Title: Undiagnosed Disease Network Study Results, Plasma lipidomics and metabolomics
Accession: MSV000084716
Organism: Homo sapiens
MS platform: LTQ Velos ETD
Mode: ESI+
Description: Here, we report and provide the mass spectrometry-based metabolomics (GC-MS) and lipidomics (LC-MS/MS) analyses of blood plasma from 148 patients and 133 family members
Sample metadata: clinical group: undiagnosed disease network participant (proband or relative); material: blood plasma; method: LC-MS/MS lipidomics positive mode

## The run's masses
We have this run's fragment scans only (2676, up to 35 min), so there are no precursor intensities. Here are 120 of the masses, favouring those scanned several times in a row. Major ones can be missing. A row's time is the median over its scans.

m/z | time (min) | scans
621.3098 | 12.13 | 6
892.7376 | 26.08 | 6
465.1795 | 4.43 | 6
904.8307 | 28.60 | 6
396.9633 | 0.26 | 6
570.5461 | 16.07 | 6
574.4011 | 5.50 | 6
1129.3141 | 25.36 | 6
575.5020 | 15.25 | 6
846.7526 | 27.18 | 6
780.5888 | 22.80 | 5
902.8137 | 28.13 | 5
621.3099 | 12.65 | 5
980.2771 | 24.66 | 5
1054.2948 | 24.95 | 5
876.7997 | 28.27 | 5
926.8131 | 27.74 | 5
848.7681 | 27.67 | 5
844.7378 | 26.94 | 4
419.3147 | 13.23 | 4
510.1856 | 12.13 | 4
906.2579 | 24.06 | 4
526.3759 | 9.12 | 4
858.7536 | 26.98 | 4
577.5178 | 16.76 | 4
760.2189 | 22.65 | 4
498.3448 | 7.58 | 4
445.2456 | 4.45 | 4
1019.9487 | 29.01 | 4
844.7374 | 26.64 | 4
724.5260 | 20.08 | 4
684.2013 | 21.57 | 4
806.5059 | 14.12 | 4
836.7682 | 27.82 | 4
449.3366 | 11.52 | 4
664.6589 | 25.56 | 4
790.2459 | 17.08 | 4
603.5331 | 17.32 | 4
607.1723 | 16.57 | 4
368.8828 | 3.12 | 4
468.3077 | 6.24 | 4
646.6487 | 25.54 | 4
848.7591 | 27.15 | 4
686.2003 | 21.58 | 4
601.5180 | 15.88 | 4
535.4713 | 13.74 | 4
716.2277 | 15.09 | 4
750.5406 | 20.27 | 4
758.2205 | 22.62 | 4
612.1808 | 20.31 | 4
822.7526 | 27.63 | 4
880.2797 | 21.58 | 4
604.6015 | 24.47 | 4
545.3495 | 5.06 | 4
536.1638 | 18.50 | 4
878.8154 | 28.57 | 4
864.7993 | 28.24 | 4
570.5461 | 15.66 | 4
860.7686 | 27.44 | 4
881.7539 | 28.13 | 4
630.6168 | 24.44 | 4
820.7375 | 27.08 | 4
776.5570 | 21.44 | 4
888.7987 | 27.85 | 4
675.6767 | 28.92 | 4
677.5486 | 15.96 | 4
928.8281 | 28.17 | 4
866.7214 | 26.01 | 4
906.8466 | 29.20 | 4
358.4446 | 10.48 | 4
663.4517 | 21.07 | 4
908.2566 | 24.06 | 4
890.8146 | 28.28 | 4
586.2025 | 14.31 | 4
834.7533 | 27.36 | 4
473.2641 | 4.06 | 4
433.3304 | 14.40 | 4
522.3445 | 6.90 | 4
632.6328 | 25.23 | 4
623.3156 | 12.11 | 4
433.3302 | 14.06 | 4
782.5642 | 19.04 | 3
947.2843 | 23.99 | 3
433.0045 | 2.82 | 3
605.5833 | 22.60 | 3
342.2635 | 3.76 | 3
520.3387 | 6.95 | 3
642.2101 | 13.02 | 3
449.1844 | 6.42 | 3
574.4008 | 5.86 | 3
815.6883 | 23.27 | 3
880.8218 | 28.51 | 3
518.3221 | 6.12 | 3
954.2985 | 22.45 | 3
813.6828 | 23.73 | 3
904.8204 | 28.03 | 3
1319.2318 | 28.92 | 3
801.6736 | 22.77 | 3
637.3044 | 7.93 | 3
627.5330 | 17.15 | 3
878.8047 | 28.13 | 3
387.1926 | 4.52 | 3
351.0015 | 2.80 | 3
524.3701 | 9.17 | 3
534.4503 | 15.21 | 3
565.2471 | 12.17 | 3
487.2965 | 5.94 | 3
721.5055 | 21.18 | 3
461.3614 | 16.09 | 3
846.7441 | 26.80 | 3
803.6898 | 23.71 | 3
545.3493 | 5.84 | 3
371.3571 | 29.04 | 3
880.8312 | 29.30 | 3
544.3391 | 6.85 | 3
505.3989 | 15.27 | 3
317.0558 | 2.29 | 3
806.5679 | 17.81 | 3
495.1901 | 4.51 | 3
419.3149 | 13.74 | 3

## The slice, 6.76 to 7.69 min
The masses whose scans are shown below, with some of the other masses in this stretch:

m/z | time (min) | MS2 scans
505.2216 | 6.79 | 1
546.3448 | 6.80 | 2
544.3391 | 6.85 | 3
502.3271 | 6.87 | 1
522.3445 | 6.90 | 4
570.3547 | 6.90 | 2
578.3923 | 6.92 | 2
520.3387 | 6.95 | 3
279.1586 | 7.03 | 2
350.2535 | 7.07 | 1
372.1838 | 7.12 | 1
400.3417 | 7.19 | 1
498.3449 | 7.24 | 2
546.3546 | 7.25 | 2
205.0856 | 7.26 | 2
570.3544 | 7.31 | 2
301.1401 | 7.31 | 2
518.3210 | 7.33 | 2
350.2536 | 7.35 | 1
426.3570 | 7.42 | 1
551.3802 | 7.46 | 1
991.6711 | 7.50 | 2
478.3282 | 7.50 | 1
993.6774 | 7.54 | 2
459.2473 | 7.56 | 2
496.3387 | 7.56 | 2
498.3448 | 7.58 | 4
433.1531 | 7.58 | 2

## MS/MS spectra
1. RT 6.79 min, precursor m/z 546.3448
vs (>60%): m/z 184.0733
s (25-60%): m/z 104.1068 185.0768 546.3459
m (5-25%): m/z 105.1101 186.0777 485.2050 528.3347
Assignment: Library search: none. No formula scored well. Precursor loses H2O to 528.3347. Low-mass fragments fit 104.1068 C5H14NO+. Possible markers: 104.1068 (choline).

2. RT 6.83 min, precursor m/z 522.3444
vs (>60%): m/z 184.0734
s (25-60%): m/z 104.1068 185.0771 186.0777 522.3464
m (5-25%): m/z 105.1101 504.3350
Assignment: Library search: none. No formula scored well. Precursor loses H2O to 504.3350. Low-mass fragments fit 104.1068 C5H14NO+. Possible markers: 104.1068 (choline).

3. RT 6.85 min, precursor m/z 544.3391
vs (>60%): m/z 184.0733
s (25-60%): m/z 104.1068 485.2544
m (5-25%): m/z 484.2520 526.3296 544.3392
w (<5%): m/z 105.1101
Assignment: Probably LPC 20:4, C28H50NO7P, as [M+H]+.
Fragment ions:
  104.1068: C5H14NO+
  184.0733: C5H15NO4P+
  526.3296: C28H49NO6P+ (loss of H2O)
  544.3392: C28H51NO7P+ precursor

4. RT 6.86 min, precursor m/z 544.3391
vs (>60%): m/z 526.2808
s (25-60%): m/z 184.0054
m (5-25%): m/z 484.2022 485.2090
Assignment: The ion is C28H51NO7P+. This scan alone may not settle the call. Much of the strong signal is not assigned to this ion.

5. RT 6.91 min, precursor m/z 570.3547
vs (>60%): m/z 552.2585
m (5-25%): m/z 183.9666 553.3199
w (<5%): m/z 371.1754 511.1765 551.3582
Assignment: The ion is C30H53NO7P+. This scan alone may not settle the call. Much of the strong signal is not assigned to this ion.

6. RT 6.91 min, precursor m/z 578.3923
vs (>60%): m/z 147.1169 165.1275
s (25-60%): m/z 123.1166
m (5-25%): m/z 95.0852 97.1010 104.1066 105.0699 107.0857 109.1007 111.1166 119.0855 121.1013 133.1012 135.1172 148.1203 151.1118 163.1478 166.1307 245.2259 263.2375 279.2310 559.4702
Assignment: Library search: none. No formula scored well. Low-mass fragments fit 165.1275 C11H17O+, 163.1478 C12H19+, 151.1118 C10H15O+, 147.1169 C11H15+, 135.1172 C10H15+, 133.1012 C10H13+, 123.1166 C9H15+, 121.1013 C9H13+, 119.0855 C9H11+, 111.1166 C8H15+, 109.1007 C8H13+, 107.0857 C8H11+, 105.0699 C8H9+, 104.1066 C5H14NO+, 97.1010 C7H13+, 95.0852 C7H11+.

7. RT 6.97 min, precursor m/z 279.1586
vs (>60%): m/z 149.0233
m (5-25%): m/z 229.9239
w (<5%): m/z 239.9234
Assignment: Likely formula C16H22O4 ([M+H]+, ion C16H23O4+). Likely class: Benzene and substituted derivatives.
Fragment ions:
  149.0233: C8H5O3+

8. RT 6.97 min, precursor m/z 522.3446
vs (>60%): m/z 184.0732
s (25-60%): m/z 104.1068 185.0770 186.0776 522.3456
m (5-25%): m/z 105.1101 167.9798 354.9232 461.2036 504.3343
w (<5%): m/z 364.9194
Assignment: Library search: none. No formula scored well. Precursor loses H2O to 504.3343. Low-mass fragments fit 104.1068 C5H14NO+. Possible markers: 104.1068 (choline).

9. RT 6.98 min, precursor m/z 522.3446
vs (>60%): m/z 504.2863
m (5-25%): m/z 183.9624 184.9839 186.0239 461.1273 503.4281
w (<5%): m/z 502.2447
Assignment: Ion formula probably C26H51NO7P+. What was isolated is the M+2 isotope of that ion.

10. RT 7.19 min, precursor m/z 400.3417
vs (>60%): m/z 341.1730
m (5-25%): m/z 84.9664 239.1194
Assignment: The ion is C23H46NO4+. Much of the strong signal is not assigned to this ion.

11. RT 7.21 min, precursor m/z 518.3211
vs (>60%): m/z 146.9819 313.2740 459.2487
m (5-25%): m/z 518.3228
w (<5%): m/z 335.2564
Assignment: Tentatively the lipid LPC 16:0 (C24H50NO7P, [M+Na]+).
Fragment ions:
  146.9819: C2H5NaO4P+
  313.2740: C19H37O3+
  459.2487: C21H41NaO7P+ (loss of C3H9N)
  518.3228: C24H50NNaO7P+ precursor

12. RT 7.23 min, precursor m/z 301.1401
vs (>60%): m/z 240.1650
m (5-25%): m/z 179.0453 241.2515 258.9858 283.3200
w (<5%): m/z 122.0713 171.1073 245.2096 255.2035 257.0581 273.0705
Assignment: The ion is C16H22NaO4+. This ion alone may not settle the call. Much of the strong signal is not assigned to this ion.

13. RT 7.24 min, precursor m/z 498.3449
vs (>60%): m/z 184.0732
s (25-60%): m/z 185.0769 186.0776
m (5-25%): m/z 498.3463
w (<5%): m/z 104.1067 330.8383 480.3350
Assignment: Ion formula probably C24H51NO7P+. What was isolated is the M+2 isotope of that ion.

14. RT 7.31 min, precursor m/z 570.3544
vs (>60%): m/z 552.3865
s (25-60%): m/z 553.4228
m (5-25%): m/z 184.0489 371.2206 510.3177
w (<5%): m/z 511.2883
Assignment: The ion is C30H53NO7P+. This scan alone may not settle the call. Much of the strong signal is not assigned to this ion.

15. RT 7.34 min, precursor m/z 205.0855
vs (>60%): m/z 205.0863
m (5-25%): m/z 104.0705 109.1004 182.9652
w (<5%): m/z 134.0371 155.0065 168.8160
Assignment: Ion formula probably C12H13O3+. This scan alone may not settle the call.

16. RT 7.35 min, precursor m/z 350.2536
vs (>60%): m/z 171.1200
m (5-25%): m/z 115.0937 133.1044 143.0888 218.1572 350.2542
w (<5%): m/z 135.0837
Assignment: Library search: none. Tentative formulas, best first: C18H40NOS2+, score 0.18.

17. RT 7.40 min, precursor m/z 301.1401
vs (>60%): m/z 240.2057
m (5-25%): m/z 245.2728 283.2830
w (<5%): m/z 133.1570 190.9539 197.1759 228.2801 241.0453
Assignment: The ion is C16H22NaO4+. This ion alone may not settle the call. Much of the strong signal is not assigned to this ion.

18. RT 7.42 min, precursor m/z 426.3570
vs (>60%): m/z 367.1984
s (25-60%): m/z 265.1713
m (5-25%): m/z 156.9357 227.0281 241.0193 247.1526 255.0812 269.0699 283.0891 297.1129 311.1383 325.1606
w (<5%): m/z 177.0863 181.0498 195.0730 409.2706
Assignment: Ion formula probably C25H48NO4+. This scan alone may not settle the call. Much of the strong signal is not assigned to this ion.

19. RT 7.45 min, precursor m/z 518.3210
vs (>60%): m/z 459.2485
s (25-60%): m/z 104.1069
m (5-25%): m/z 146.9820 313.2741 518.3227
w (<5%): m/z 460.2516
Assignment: Probably LPC 16:0, C24H50NO7P, as [M+Na]+.
Fragment ions:
  104.1069: C5H14NO+
  146.9820: C2H5NaO4P+
  313.2741: C19H37O3+
  459.2485: C21H41NaO7P+ (loss of C3H9N)
  518.3227: C24H50NNaO7P+ precursor

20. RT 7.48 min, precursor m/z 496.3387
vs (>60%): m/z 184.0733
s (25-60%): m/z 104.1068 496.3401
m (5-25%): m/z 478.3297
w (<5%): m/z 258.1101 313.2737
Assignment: Level 3: LPC 16:0 | C24H50NO7P | [M+H]+.
Fragment ions:
  104.1068: C5H14NO+
  184.0733: C5H15NO4P+
  478.3297: C24H49NO6P+ (loss of H2O)
  496.3401: C24H51NO7P+ precursor

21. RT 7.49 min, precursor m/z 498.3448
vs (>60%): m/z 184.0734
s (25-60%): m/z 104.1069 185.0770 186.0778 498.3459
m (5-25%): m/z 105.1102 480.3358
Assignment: Ion formula probably C24H51NO7P+. What was isolated is the M+2 isotope of that ion.

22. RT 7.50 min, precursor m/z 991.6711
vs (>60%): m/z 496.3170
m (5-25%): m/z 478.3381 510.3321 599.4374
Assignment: Elutes with scan 20, and the two masses fit one molecule, C24H50NO7P, as [M+H]+ there and [2M+H]+ here. So this ion is probably C48H101N2O14P2+.
Fragment ions:
  478.3381: C24H48NO8+
  496.3170: C27H47NO5P+
  510.3321: C28H49NO5P+

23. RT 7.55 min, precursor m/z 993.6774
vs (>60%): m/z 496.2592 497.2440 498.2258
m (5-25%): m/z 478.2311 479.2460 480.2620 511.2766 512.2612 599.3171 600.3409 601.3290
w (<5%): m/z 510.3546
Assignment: Ion formula probably C48H101N2O14P2+. What was isolated is the M+2 isotope of that ion.

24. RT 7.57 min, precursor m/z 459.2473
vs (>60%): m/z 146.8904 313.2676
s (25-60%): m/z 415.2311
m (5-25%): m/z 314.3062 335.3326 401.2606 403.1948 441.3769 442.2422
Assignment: Ion formula probably C21H41NaO7P+. This scan alone may not settle the call. Much of the strong signal is not assigned to this ion.

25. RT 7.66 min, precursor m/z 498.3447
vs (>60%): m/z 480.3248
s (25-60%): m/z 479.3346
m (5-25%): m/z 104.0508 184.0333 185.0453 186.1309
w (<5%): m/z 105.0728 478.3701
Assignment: Ion formula probably C24H51NO7P+. What was isolated is the M+2 isotope of that ion.

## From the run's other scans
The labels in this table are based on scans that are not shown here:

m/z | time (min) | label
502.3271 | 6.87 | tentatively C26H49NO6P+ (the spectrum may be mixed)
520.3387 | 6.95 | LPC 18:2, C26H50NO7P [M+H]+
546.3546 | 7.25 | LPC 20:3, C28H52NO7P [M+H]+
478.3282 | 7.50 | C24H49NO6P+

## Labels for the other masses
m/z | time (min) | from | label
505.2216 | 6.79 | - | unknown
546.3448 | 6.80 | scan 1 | unknown
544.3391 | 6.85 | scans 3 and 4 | likely LPC 20:4, C28H50NO7P [M+H]+
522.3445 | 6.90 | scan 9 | perhaps an isotope peak of C26H51NO7P+
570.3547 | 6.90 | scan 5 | probably C30H53NO7P+ (the spectrum may be mixed)
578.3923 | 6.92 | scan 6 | unknown
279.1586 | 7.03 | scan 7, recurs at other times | probably C16H22O4 [M+H]+ (perhaps background, or a peak's tail)
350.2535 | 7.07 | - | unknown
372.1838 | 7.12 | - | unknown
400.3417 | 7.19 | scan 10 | probably C23H46NO4+ (the spectrum may be mixed)
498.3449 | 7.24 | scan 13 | perhaps an isotope peak of C24H51NO7P+
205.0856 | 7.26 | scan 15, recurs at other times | tentatively C12H13O3+ (perhaps background, or a peak's tail)
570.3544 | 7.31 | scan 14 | probably C30H53NO7P+ (the spectrum may be mixed)
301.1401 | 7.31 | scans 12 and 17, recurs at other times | probably C16H22NaO4+ (the spectrum may be mixed) (perhaps background, or a peak's tail)
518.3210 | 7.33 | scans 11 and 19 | likely LPC 16:0, C24H50NO7P [M+Na]+
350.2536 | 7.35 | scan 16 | unknown
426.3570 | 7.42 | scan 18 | tentatively C25H48NO4+ (the spectrum may be mixed)
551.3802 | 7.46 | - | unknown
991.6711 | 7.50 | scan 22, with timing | probably [2M+H]+ of the molecule that gives 496.3387 (LPC 16:0)
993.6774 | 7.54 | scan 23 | perhaps an isotope peak of C48H101N2O14P2+
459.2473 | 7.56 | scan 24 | tentatively C21H41NaO7P+ (the spectrum may be mixed)
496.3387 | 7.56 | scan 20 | LPC 16:0, C24H50NO7P [M+H]+
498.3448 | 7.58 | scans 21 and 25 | perhaps an isotope peak of C24H51NO7P+
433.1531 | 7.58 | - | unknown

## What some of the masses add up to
- At 7.56 min, 2 masses probably come from one molecule, LPC 16:0 (C24H50NO7P): 496.3387 [M+H]+ and 991.6711 [2M+H]+.